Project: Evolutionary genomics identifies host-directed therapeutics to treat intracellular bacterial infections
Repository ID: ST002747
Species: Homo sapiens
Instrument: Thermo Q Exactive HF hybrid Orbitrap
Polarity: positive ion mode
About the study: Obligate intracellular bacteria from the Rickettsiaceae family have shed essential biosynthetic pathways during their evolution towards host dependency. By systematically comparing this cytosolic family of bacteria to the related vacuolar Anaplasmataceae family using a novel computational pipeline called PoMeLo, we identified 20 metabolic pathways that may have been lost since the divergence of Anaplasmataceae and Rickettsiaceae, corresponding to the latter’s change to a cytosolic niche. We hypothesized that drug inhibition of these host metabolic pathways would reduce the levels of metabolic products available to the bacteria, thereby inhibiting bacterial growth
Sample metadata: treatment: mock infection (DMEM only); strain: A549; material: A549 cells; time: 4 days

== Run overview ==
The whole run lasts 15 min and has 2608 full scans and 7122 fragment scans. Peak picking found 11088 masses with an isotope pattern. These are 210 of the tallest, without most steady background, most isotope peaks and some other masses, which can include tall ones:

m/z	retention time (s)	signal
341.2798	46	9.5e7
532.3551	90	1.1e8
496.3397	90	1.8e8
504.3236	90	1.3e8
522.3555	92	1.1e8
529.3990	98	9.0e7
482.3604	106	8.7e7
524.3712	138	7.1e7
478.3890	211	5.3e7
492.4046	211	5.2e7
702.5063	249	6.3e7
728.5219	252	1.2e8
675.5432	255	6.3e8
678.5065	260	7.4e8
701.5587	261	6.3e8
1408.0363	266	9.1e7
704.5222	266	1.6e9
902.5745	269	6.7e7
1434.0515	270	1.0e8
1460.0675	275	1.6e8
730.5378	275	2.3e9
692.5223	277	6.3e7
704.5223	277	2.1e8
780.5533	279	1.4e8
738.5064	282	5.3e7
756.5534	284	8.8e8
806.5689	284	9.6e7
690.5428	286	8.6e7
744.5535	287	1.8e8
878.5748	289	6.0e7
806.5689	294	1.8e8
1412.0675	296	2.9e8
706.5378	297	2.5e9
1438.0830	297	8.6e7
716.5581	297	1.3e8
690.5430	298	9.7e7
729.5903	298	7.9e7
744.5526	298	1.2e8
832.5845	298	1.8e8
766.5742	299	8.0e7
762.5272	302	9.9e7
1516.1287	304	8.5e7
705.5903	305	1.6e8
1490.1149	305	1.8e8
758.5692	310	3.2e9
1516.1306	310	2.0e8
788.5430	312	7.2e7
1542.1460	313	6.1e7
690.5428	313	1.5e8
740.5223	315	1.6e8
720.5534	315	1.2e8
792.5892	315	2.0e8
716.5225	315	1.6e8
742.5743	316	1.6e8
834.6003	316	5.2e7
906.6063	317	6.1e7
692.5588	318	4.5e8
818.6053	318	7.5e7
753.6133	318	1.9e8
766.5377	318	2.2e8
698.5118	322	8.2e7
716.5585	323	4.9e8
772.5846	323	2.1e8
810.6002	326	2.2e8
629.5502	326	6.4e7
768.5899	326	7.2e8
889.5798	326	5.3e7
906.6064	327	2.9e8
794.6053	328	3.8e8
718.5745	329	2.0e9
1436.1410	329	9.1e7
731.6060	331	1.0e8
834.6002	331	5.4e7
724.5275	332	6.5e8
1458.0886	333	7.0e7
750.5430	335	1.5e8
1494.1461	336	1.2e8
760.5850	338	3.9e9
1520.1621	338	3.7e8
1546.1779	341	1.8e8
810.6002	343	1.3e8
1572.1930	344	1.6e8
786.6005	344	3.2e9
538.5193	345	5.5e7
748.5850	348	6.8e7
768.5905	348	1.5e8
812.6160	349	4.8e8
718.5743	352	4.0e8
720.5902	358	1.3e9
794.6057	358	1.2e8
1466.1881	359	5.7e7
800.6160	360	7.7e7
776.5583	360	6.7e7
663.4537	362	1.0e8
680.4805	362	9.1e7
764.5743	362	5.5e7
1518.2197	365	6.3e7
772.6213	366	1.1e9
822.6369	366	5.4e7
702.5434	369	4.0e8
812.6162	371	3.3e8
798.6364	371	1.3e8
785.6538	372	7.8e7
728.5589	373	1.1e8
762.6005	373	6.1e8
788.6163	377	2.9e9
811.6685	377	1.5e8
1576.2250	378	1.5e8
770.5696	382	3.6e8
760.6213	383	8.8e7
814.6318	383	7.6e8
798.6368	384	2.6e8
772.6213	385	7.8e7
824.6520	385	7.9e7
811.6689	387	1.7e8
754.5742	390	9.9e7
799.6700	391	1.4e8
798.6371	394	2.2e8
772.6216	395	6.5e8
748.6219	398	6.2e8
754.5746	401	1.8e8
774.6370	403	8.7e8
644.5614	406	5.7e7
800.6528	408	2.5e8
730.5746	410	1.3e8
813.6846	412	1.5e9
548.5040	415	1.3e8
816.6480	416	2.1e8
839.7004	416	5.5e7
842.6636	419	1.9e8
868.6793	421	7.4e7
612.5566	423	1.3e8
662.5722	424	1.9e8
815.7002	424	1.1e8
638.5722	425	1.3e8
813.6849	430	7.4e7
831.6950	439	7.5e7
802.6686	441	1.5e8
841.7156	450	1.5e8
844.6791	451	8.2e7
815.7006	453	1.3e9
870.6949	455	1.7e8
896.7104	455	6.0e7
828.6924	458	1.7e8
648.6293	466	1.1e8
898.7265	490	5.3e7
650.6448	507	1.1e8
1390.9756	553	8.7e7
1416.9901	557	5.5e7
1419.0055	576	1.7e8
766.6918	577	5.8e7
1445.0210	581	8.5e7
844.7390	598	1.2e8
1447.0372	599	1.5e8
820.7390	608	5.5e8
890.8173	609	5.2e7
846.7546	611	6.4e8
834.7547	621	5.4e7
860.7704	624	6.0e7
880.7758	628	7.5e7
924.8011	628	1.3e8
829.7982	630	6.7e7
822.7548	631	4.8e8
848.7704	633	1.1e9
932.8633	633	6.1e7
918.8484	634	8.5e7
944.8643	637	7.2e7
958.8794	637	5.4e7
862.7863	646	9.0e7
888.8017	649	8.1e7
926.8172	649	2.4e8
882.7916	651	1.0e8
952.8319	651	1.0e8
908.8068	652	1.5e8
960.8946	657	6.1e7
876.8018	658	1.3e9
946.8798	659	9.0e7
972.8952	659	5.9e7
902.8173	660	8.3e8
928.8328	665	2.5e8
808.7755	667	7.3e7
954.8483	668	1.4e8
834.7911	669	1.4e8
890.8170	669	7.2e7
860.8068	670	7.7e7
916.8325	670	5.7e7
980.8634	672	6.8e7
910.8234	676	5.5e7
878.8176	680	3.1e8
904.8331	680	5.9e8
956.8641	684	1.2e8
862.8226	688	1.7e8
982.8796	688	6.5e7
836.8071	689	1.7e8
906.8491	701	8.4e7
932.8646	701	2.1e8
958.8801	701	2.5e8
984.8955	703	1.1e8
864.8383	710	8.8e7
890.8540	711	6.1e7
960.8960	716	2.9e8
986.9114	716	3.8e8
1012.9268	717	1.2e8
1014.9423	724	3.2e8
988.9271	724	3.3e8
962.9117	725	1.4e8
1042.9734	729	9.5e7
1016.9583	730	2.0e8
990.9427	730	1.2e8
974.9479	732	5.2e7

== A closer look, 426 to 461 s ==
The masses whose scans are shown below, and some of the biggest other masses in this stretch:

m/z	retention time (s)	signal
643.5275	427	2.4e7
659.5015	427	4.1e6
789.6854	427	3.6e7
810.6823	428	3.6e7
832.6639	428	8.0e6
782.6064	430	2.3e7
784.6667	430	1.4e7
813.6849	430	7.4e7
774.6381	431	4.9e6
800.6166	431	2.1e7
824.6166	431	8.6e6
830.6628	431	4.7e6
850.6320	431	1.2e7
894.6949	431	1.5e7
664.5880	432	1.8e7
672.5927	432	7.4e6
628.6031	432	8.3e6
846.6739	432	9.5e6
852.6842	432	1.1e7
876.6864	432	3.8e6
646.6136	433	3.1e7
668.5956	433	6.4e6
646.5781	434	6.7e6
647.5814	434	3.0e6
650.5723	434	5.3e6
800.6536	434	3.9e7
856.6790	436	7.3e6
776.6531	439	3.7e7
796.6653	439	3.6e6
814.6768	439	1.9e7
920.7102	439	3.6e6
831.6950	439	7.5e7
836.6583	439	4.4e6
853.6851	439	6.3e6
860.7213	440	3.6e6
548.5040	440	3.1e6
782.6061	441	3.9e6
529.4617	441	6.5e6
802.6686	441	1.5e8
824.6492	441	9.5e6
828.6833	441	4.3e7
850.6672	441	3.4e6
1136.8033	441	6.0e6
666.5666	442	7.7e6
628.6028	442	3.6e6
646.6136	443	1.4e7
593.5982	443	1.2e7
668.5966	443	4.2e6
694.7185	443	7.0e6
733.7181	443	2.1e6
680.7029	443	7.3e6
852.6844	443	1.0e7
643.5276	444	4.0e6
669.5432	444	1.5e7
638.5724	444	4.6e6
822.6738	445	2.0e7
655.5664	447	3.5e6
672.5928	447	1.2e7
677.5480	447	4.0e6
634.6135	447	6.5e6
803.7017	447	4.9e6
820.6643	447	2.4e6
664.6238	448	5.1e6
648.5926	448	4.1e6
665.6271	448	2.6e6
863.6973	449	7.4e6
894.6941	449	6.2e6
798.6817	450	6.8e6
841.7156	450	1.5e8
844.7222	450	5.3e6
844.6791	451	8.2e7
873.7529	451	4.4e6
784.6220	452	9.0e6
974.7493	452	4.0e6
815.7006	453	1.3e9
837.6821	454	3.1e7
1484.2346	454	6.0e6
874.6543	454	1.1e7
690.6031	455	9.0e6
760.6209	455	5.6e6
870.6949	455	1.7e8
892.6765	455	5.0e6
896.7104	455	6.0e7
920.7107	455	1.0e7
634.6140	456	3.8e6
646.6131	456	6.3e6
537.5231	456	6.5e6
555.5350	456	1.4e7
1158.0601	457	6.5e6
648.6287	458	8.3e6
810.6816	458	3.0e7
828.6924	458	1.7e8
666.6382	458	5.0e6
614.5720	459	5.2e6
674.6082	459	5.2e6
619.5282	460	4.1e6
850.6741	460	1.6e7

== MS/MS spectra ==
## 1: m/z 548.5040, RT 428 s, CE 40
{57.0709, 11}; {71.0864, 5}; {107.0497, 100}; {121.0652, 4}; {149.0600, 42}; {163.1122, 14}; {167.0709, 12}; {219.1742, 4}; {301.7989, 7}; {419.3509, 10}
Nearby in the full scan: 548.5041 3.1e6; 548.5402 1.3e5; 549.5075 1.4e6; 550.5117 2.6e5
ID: Likely Irganox 1076, CCCCCCCCCCCCCCCCCCOC(=O)CCc1cc(C(C)(C)C)c(O)c(C(C)(C)C)c1 or a close isomer (C35H62O3, [M+NH4]+). Class: Fatty Acyls.
Peak formulas, by exact mass: 57.0709 C4H9+; 71.0864 C5H11+; 107.0497 C7H7O+; 121.0652 C8H9O+; 149.0600 C9H9O2+; 163.1122 C11H15O+; 167.0709 C9H11O3+

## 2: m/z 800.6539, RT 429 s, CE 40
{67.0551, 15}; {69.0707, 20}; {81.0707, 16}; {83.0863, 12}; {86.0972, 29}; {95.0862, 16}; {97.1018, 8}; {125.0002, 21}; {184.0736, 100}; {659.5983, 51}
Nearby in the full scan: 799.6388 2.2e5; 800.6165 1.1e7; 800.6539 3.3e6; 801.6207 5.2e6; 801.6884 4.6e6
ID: Tentatively the lipid PC O-38:2 (C46H90NO7P, [M+H]+). The spectrum may be mixed.
Peak formulas, by exact mass: 67.0551 C5H7+; 69.0707 C5H9+; 81.0707 C6H9+; 83.0863 C6H11+; 86.0972 C5H12N+; 95.0862 C7H11+; 97.1018 C7H13+; 125.0002 C2H6O4P+; 184.0736 C5H15NO4P+

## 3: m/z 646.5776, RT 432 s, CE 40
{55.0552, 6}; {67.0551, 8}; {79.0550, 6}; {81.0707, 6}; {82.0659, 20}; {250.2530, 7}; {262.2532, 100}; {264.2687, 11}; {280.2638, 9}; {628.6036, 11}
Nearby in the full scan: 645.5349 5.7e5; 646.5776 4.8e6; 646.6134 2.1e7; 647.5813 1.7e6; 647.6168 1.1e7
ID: Best ion formula, uncertain: C41H76NO4+. The spectrum may be mixed.

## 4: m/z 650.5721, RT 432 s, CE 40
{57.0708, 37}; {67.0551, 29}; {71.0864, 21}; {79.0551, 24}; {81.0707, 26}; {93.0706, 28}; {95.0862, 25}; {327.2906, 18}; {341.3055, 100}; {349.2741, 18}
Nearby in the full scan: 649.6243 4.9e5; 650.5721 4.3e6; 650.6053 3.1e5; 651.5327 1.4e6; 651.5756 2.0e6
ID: Composition C40H76NO5+; not identified further. Class: Glycerolipids.
Peak formulas, by exact mass: 57.0708 C4H9+; 67.0551 C5H7+; 71.0864 C5H11+; 79.0551 C6H7+; 81.0707 C6H9+; 93.0706 C7H9+; 95.0862 C7H11+; 327.2906 C20H39O3+

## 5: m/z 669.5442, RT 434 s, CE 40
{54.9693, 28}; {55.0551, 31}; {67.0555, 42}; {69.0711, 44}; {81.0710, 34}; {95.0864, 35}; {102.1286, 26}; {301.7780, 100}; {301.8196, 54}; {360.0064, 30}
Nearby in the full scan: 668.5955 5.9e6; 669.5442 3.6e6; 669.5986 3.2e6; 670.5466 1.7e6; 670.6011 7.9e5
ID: Composition C41H74NaO5+; not identified further. Another ion of the same compound would help confirm this.

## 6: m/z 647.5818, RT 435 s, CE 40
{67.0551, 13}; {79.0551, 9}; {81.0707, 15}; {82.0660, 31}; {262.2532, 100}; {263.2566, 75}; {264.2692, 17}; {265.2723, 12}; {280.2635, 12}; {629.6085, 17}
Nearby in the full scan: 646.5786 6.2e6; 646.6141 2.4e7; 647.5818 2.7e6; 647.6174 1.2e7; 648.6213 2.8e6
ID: Small ions: 82.0660 C5H8N+, 81.0707 C6H9+, 79.0551 C6H7+, 67.0551 C5H7+. The spectrum may be mixed.

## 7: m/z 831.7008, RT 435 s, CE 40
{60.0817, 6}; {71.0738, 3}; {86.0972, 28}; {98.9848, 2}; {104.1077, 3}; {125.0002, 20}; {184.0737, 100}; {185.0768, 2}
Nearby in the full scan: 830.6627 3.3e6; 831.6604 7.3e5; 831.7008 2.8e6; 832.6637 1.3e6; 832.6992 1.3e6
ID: Small ions: 86.0972 C5H12N+, 60.0817 C3H10N+.

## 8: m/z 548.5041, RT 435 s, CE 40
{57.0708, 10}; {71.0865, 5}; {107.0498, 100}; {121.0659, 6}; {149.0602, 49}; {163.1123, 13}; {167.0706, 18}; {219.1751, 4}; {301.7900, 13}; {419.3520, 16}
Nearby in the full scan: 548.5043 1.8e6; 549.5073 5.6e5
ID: Likely Irganox 1076, CCCCCCCCCCCCCCCCCCOC(=O)CCc1cc(C(C)(C)C)c(O)c(C(C)(C)C)c1 or a close isomer (C35H62O3, [M+NH4]+). Class: Fatty Acyls.
Peak formulas, by exact mass: 57.0708 C4H9+; 71.0865 C5H11+; 107.0498 C7H7O+; 121.0659 C8H9O+; 149.0602 C9H9O2+; 163.1123 C11H15O+; 167.0706 C9H11O3+

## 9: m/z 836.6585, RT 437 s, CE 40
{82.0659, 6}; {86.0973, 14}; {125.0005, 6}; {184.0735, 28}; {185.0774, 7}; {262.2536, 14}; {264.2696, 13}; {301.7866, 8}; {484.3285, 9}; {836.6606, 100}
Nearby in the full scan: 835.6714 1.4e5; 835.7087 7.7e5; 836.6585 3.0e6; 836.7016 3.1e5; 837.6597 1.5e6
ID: Small ions: 86.0973 C5H12N+, 82.0659 C5H8N+.

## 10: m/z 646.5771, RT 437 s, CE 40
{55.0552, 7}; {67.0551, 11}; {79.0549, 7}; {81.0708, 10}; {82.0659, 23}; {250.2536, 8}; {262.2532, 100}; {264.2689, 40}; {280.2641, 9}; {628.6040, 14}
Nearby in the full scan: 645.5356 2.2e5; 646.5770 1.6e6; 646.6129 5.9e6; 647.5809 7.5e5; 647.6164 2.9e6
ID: Best ion formula, uncertain: C41H76NO4+. The spectrum may be mixed.

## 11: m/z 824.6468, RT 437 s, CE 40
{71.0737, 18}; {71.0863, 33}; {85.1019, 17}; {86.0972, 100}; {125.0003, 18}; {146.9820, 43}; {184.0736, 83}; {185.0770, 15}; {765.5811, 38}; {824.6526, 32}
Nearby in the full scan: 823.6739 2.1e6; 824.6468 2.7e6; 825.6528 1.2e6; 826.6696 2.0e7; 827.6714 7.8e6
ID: Small ions: 86.0972 C5H12N+, 85.1019 C6H13+, 71.0863 C5H11+.

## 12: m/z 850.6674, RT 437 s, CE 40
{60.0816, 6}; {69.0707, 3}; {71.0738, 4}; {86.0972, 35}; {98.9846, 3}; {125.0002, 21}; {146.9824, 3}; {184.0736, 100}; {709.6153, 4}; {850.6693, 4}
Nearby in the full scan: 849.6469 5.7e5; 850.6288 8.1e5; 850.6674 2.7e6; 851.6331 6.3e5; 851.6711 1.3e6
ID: Probably PC O-42:5, C50H92NO7P, as [M+H]+.
Peak formulas, by exact mass: 60.0816 C3H10N+; 86.0972 C5H12N+; 125.0002 C2H6O4P+; 184.0736 C5H15NO4P+; 850.6693 C50H93NO7P+ precursor

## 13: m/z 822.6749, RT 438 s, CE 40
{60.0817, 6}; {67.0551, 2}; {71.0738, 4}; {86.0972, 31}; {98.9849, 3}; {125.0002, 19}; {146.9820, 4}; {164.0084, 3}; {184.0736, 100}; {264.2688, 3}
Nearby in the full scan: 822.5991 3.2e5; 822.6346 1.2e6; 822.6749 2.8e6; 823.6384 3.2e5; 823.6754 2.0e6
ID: Small ions: 86.0972 C5H12N+, 60.0817 C3H10N+.

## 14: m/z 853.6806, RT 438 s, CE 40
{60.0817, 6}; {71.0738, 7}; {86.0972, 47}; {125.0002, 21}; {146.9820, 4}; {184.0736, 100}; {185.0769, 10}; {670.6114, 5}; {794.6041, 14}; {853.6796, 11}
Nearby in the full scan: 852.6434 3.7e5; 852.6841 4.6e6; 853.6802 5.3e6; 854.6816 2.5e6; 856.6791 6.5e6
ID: Small ions: 86.0972 C5H12N+, 60.0817 C3H10N+.

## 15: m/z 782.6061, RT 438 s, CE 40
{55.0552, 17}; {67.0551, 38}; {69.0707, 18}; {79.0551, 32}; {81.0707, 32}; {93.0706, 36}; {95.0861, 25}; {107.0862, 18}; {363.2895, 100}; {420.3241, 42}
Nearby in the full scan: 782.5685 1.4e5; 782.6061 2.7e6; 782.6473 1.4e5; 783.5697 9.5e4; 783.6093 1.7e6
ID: Composition C45H85NO7P+; not identified further. Class: Glycerophospholipids.
Peak formulas, by exact mass: 55.0552 C4H7+; 67.0551 C5H7+; 69.0707 C5H9+; 79.0551 C6H7+; 81.0707 C6H9+; 93.0706 C7H9+; 95.0861 C7H11+; 107.0862 C8H11+

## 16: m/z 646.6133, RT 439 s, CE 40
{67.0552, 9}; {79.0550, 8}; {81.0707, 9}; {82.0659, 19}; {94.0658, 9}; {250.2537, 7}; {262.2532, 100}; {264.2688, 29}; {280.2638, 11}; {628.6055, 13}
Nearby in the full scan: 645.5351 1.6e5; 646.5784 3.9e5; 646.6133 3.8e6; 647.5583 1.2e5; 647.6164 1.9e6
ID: Composition C42H80NO3+; not identified further.

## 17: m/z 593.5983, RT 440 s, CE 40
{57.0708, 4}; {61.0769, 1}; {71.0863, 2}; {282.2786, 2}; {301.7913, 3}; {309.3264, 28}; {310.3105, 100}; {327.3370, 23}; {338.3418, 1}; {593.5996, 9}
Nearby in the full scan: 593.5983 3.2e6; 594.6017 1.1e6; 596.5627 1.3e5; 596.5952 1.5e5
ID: Best ion formula, uncertain: C38H77N2O2+. This spectrum alone may not be enough to confirm it.

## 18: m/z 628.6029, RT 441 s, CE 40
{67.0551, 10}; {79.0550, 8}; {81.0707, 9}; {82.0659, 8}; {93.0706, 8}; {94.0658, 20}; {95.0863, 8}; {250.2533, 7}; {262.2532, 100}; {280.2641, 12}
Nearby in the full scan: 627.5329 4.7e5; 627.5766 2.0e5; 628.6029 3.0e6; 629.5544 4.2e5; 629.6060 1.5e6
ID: Elutes with scan 16, and together they fit one molecule, C42H79NO3, as [M+H]+ there and [M+H-H2O]+ here. So this ion is probably C42H78NO2+.

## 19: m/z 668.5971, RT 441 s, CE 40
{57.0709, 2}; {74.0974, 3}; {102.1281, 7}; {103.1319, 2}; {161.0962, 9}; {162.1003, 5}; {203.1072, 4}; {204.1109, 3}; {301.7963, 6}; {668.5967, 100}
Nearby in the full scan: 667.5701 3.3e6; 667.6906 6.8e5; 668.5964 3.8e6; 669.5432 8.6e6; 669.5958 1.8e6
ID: Elutes with scan 16, and the two masses fit one molecule, C42H79NO3, as [M+H]+ there and [M+Na]+ here. Probably Cer 42:3;O2, C42H79NO3, as [M+Na]+. Another ion of the same compound would help confirm this.
Peak formulas, by exact mass: 57.0709 C4H9+; 74.0974 C4H12N+; 102.1281 C6H16N+; 161.0962 C11H13O+; 203.1072 C13H15O2+; 668.5967 C42H79NNaO3+ precursor

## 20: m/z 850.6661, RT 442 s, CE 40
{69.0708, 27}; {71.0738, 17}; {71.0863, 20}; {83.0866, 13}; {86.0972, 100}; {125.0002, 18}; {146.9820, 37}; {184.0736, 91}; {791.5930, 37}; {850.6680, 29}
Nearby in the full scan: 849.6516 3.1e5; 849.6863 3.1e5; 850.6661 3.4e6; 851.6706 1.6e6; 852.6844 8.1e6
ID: Best ion formula, uncertain: C48H94NNaO7P+. Class: Glycerophospholipids.
Peak formulas, by exact mass: 69.0708 C5H9+; 71.0863 C5H11+; 83.0866 C6H11+; 86.0972 C5H12N+; 146.9820 C2H5NaO4P+; 850.6680 C48H94NNaO7P+ precursor

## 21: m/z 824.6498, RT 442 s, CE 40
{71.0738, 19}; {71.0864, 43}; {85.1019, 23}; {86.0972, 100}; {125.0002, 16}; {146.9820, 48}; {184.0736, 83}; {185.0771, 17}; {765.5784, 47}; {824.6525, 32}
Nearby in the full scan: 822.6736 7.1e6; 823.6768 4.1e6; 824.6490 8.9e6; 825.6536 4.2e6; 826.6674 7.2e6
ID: C48H91NO7P+; most likely C48H90NO7P as [M+H]+. No structure assigned. Class: Glycerophospholipids. This scan alone may not settle the call.
Peak formulas, by exact mass: 71.0864 C5H11+; 85.1019 C6H13+; 86.0972 C5H12N+; 125.0002 C2H6O4P+; 184.0736 C5H15NO4P+; 824.6525 C48H91NO7P+ precursor

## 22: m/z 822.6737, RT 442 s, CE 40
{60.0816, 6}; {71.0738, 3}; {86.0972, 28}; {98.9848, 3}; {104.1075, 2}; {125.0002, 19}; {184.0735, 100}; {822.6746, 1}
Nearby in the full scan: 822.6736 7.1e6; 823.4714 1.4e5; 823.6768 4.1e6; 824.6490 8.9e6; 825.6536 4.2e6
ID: Small ions: 86.0972 C5H12N+, 60.0816 C3H10N+.

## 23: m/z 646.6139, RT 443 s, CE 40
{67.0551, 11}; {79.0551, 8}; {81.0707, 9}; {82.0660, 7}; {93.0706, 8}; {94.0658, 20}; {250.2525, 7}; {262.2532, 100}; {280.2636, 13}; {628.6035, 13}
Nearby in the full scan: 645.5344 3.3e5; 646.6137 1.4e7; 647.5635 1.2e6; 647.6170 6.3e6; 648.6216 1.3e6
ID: Appears at about the same time as scan 19, and together they fit one molecule, C42H79NO3, as [M+Na]+ there and [M+H]+ here. So this ion is probably C42H80NO3+.

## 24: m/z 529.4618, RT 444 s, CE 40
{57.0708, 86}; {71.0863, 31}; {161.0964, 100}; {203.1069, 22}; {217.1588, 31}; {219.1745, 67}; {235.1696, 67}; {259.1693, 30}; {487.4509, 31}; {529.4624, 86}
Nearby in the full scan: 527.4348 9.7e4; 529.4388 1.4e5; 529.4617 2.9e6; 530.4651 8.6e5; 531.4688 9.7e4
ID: Best ion formula, uncertain: C35H61O3+.
Peak formulas, by exact mass: 57.0708 C4H9+; 71.0863 C5H11+; 161.0964 C11H13O+; 203.1069 C13H15O2+; 529.4624 C35H61O3+ precursor

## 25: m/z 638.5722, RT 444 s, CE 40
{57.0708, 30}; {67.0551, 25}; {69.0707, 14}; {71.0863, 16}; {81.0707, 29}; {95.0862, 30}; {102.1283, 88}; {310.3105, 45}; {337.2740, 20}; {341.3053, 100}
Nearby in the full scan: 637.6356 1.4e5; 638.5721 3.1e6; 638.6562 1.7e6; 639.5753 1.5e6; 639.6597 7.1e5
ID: Composition C39H76NO5+; not identified further. Class: Glycerolipids.
Peak formulas, by exact mass: 57.0708 C4H9+; 67.0551 C5H7+; 69.0707 C5H9+; 71.0863 C5H11+; 81.0707 C6H9+; 95.0862 C7H11+

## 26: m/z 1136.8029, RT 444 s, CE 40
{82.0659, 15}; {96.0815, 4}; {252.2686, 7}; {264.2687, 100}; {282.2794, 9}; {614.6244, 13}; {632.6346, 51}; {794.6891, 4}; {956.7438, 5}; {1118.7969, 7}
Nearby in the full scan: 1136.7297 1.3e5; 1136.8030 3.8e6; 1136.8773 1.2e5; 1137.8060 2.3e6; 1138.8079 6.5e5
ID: Composition C60H114NO18+; not identified further.

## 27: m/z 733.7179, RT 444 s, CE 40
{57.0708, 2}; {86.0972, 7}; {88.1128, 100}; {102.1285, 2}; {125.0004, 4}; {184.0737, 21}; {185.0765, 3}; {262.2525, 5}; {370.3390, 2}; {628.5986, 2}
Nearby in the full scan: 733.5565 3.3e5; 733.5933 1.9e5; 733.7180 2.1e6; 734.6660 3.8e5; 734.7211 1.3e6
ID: Ranked ion formulas (unconfirmed): C47H93N2O3+, score 0.75. If right, neutral C47H92N2O3, [M+H]+. If C47H93N2O3+: peaks explained: 88.1128 C5H14N+, 86.0972 C5H12N+.

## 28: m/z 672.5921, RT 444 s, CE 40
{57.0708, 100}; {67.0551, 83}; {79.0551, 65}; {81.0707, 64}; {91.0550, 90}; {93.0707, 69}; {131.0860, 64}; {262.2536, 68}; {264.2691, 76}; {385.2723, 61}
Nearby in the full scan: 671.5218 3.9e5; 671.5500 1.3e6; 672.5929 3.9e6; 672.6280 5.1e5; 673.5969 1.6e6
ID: Best ion formula, uncertain: C43H78NO4+. Another ion of the same compound would help confirm this.
Peak formulas, by exact mass: 57.0708 C4H9+; 67.0551 C5H7+; 79.0551 C6H7+; 81.0707 C6H9+; 91.0550 C7H7+; 93.0707 C7H9+; 131.0860 C10H11+; 262.2536 C18H32N+

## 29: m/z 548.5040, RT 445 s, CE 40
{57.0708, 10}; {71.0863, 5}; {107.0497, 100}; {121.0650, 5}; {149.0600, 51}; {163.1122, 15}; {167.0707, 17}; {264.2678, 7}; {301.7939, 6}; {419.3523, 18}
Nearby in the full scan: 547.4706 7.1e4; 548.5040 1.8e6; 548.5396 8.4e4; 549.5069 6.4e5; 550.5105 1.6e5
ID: Likely Irganox 1076, CCCCCCCCCCCCCCCCCCOC(=O)CCc1cc(C(C)(C)C)c(O)c(C(C)(C)C)c1 or a close isomer (C35H62O3, [M+NH4]+). Class: Fatty Acyls.
Peak formulas, by exact mass: 57.0708 C4H9+; 71.0863 C5H11+; 107.0497 C7H7O+; 121.0650 C8H9O+; 149.0600 C9H9O2+; 163.1122 C11H15O+; 167.0707 C9H11O3+

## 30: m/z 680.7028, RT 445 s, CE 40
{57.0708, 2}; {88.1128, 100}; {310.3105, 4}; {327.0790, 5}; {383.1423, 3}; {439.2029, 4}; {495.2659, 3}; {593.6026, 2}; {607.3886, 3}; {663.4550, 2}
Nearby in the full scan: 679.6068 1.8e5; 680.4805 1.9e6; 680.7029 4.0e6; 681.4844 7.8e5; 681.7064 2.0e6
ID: Small ions: 88.1128 C5H14N+. Ranked ion formulas (unconfirmed): C43H90N3O2+, score 0.23.

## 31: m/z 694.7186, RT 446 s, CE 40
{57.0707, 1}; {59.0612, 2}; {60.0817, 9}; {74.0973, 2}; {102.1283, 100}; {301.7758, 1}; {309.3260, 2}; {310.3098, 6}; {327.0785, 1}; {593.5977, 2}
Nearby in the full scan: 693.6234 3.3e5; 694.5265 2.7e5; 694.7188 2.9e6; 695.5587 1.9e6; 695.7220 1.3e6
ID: Ranked ion formulas (unconfirmed): C44H92N3O2+, score 0.63. If C44H92N3O2+: fragments: 102.1283 C6H16N+, 60.0817 C3H10N+.

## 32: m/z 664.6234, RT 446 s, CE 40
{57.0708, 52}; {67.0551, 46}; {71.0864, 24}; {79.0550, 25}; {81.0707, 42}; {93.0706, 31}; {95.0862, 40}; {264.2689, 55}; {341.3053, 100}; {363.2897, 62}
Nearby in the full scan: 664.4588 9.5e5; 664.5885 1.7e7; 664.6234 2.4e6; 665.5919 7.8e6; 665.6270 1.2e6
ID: Small ions: 95.0862 C7H11+, 93.0706 C7H9+, 81.0707 C6H9+, 79.0550 C6H7+, 71.0864 C5H11+, 67.0551 C5H7+, 57.0708 C4H9+. The spectrum may be mixed.

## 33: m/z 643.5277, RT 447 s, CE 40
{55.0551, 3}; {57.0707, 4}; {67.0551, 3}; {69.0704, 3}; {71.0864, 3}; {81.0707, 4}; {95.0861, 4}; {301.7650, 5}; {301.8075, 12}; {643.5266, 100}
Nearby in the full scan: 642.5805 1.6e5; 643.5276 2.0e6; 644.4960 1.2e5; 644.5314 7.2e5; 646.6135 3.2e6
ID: Small ions: 95.0861 C7H11+, 81.0707 C6H9+, 71.0864 C5H11+, 69.0704 C5H9+, 67.0551 C5H7+, 57.0707 C4H9+, 55.0551 C4H7+.

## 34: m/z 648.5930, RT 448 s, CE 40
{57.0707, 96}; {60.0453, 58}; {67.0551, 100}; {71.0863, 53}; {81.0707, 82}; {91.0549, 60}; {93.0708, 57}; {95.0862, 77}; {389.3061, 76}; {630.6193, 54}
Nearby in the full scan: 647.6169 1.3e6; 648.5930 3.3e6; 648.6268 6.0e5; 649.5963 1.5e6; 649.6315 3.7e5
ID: Best ion formula, uncertain: C41H78NO4+.
Peak formulas, by exact mass: 57.0707 C4H9+; 67.0551 C5H7+; 71.0863 C5H11+; 81.0707 C6H9+; 91.0549 C7H7+; 93.0708 C7H9+; 95.0862 C7H11+

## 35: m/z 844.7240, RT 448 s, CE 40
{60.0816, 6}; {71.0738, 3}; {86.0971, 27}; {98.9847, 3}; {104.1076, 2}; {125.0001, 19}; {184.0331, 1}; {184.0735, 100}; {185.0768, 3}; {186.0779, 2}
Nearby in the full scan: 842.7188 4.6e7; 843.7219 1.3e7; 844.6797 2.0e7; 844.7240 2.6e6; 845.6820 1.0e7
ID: Best ion formula, uncertain: C48H99N3O6P+. Another ion of the same compound would help confirm this. The spectrum may be mixed.
Peak formulas, by exact mass: 60.0816 C3H10N+; 86.0971 C5H12N+; 125.0001 C2H6O4P+

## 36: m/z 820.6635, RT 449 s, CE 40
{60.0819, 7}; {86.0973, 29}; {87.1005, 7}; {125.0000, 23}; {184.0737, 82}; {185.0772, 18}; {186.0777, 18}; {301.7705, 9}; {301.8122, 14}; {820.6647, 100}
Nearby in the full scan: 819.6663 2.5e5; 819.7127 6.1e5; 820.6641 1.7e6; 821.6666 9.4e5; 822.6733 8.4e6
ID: Small ions: 86.0973 C5H12N+.

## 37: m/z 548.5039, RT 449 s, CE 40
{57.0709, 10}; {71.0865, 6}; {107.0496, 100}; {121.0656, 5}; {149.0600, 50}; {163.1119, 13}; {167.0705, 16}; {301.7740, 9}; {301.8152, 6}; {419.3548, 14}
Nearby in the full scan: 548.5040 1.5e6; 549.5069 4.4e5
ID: Likely Irganox 1076, CCCCCCCCCCCCCCCCCCOC(=O)CCc1cc(C(C)(C)C)c(O)c(C(C)(C)C)c1 or a close isomer (C35H62O3, [M+NH4]+). Class: Fatty Acyls.
Peak formulas, by exact mass: 57.0709 C4H9+; 71.0865 C5H11+; 107.0496 C7H7O+; 121.0656 C8H9O+; 149.0600 C9H9O2+; 163.1119 C11H15O+; 167.0705 C9H11O3+; 419.3548 C27H47O3+

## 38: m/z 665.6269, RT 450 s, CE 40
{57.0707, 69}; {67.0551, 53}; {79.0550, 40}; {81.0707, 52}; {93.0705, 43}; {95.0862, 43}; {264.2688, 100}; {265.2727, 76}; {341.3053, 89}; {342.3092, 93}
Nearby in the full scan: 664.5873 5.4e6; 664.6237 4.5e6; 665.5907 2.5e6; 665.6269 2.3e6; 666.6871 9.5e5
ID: Composition C42H82NO4+; not identified further. What was isolated is the M+1 isotope of that ion. The spectrum may be mixed.

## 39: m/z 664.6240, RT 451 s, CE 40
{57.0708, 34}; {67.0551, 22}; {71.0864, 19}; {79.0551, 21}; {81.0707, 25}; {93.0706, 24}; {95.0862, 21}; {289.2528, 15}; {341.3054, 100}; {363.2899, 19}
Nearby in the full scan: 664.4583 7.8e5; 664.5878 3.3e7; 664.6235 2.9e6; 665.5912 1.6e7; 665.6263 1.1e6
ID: Composition C42H82NO4+; not identified further. This scan alone may not settle the call. The spectrum may be mixed.
Peak formulas, by exact mass: 57.0708 C4H9+; 67.0551 C5H7+; 71.0864 C5H11+; 79.0551 C6H7+; 81.0707 C6H9+; 93.0706 C7H9+; 95.0862 C7H11+

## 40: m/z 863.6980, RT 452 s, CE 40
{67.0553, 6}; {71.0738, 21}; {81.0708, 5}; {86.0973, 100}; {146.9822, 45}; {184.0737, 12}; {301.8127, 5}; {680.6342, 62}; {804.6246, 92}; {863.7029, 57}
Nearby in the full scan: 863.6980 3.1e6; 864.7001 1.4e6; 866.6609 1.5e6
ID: C49H97N2NaO6P+; most likely C49H97N2O6P as [M+Na]+. No structure assigned. Class: Sphingolipids.
Peak formulas, by exact mass: 67.0553 C5H7+; 81.0708 C6H9+; 86.0973 C5H12N+; 146.9822 C2H5NaO4P+; 680.6342 C44H83NNaO2+; 863.7029 C49H97N2NaO6P+ precursor

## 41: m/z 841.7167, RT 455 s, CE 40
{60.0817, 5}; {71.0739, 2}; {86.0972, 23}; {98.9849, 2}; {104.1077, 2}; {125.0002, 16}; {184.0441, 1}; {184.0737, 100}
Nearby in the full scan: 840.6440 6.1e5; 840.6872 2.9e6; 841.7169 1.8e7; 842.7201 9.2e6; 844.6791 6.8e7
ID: Elutes with scan 40, and together they fit one molecule, C49H97N2O6P, as [M+Na]+ there and [M+H]+ here. Level 3: SM 44:2;O2 | C49H97N2O6P | [M+H]+.
Peak formulas, by exact mass: 60.0817 C3H10N+; 86.0972 C5H12N+; 125.0002 C2H6O4P+; 184.0737 C5H15NO4P+

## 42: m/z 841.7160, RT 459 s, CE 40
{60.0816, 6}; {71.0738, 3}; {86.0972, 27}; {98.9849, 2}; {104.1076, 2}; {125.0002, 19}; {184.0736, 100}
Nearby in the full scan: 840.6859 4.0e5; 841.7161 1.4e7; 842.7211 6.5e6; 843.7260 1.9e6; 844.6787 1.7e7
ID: Comes out with scan 40, and the two masses fit one molecule, C49H97N2O6P, as [M+Na]+ there and [M+H]+ here. Level 3: SM 44:2;O2 | C49H97N2O6P | [M+H]+.
Peak formulas, by exact mass: 60.0816 C3H10N+; 86.0972 C5H12N+; 125.0002 C2H6O4P+; 184.0736 C5H15NO4P+

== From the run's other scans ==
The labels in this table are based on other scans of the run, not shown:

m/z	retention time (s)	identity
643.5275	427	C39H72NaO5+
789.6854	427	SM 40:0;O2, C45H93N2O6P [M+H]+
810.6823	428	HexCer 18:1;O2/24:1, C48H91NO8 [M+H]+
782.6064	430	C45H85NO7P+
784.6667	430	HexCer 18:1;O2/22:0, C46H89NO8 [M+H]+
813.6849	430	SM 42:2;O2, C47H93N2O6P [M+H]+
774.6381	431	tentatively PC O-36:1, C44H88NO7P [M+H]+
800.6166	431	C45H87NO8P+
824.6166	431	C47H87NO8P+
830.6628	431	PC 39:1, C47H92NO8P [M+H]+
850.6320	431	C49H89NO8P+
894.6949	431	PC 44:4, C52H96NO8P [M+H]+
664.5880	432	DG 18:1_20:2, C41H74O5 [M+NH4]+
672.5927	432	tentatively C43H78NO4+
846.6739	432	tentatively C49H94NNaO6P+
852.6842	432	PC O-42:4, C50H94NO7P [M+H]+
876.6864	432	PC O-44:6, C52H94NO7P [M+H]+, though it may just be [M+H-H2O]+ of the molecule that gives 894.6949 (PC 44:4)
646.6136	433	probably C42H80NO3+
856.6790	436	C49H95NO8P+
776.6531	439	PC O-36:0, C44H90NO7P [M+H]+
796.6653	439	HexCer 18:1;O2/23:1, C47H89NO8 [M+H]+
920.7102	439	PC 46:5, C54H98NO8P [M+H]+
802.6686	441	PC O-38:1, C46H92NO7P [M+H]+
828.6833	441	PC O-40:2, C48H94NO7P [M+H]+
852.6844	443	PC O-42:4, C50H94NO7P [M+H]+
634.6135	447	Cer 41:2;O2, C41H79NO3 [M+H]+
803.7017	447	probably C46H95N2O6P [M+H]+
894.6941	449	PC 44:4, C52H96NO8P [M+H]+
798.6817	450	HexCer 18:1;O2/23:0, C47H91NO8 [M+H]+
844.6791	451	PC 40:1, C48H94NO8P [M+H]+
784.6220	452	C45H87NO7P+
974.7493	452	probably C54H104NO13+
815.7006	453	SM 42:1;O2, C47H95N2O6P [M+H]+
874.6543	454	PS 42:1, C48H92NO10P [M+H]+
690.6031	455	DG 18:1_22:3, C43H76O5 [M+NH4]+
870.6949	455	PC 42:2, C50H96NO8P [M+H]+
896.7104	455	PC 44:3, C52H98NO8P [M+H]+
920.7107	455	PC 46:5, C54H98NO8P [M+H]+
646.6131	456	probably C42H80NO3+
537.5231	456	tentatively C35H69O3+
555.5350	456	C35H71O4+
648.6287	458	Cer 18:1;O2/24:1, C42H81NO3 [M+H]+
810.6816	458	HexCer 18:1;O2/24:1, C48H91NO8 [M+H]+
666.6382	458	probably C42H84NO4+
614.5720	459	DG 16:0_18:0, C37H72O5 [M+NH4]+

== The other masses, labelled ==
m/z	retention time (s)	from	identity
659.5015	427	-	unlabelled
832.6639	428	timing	probably [M+Na]+ of the molecule that gives 810.6823 (HexCer 18:1;O2/24:1)
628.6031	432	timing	probably [M+H-H2O]+ of the molecule that gives 646.6136 (C42H79NO3)
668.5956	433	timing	probably [M+Na]+ of the molecule that gives 646.6136 (C42H79NO3)
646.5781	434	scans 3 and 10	tentatively C41H76NO4+ (the spectrum may be mixed)
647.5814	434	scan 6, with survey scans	probably an isotope peak of 646.5781
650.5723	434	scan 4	C40H76NO5+
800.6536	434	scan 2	tentatively PC O-38:2, C46H90NO7P [M+H]+ (the spectrum may be mixed)
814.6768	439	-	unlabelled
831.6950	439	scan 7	unlabelled
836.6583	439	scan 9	unlabelled
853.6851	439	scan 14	unlabelled
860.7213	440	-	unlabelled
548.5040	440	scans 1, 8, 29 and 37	likely Irganox 1076 or an isomer, C35H62O3 [M+NH4]+, usually a lab contaminant
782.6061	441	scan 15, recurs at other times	C45H85NO7P+ (perhaps background, or a peak's tail)
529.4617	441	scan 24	tentatively C35H61O3+
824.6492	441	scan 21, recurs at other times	probably C48H90NO7P [M+H]+ (perhaps background, or a peak's tail)
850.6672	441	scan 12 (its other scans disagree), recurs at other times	likely PC O-42:5, C50H92NO7P [M+H]+ (perhaps background, or a peak's tail)
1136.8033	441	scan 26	probably C60H114NO18+
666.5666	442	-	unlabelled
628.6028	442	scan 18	probably C42H78NO2+
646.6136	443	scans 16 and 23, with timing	probably [M+H]+ of the molecule that gives 668.5966 (likely Cer 42:3;O2)
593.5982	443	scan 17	tentatively C38H77N2O2+
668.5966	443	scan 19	likely Cer 42:3;O2, C42H79NO3 [M+Na]+
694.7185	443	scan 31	unlabelled
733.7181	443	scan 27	unlabelled
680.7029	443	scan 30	unlabelled
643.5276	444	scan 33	unlabelled
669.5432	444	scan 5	probably C41H74NaO5+
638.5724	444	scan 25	C39H76NO5+
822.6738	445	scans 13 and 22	unlabelled
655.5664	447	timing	probably [M+H]+ of the molecule that gives 672.5928 (tentatively C43H74O4)
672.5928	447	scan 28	tentatively C43H78NO4+, which with 655.5664 and 677.5480 fits [M+NH4]+ of C43H74O4
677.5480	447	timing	probably [M+Na]+ of the molecule that gives 672.5928 (tentatively C43H74O4)
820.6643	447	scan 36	unlabelled
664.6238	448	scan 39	probably C42H82NO4+ (the spectrum may be mixed)
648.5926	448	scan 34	tentatively C41H78NO4+
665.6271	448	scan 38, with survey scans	probably an isotope peak of 664.6238
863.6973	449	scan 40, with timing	probably [M+Na]+ of the molecule that gives 841.7156 (SM 44:2;O2)
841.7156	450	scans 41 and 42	SM 44:2;O2, C49H97N2O6P [M+H]+
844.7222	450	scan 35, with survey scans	probably an isotope peak of 841.7156, and not the ion that its scan alone suggests
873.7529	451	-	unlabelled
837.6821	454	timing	probably [M+Na]+ of the molecule that gives 815.7006 (SM 42:1;O2)
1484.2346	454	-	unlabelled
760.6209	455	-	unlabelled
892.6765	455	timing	probably [M+Na]+ of the molecule that gives 870.6949 (PC 42:2)
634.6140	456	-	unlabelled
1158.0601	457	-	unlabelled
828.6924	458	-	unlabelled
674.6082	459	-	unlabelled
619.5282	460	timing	probably [M+Na]+ of the molecule that gives 614.5720 (DG 16:0_18:0)
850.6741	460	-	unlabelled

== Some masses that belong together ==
- At 428 s, 2 masses probably come from one molecule, HexCer 18:1;O2/24:1 (C48H91NO8): 810.6823 [M+H]+ and 832.6639 [M+Na]+.
- At 433 s, 3 masses probably come from one molecule, C42H79NO3: 646.6136 [M+H]+, 668.5956 [M+Na]+ and 628.6031 [M+H-H2O]+.
- At 443 s, 2 masses probably come from one molecule, likely Cer 42:3;O2 (C42H79NO3): 668.5966 [M+Na]+ and 646.6136 [M+H]+.
- At 447 s, 3 masses probably come from one molecule, C43H74O4: 672.5928 [M+NH4]+, 655.5664 [M+H]+ and 677.5480 [M+Na]+.
- At 450 s, 2 masses probably come from one molecule, SM 44:2;O2 (C49H97N2O6P): 841.7156 [M+H]+ and 863.6973 [M+Na]+.
- At 453 s, 2 masses probably come from one molecule, SM 42:1;O2 (C47H95N2O6P): 815.7006 [M+H]+ and 837.6821 [M+Na]+.
- At 455 s, 2 masses probably come from one molecule, PC 42:2 (C50H96NO8P): 870.6949 [M+H]+ and 892.6765 [M+Na]+.
- At 459 s, 2 masses probably come from one molecule, DG 16:0_18:0 (C37H72O5): 614.5720 [M+NH4]+ and 619.5282 [M+Na]+.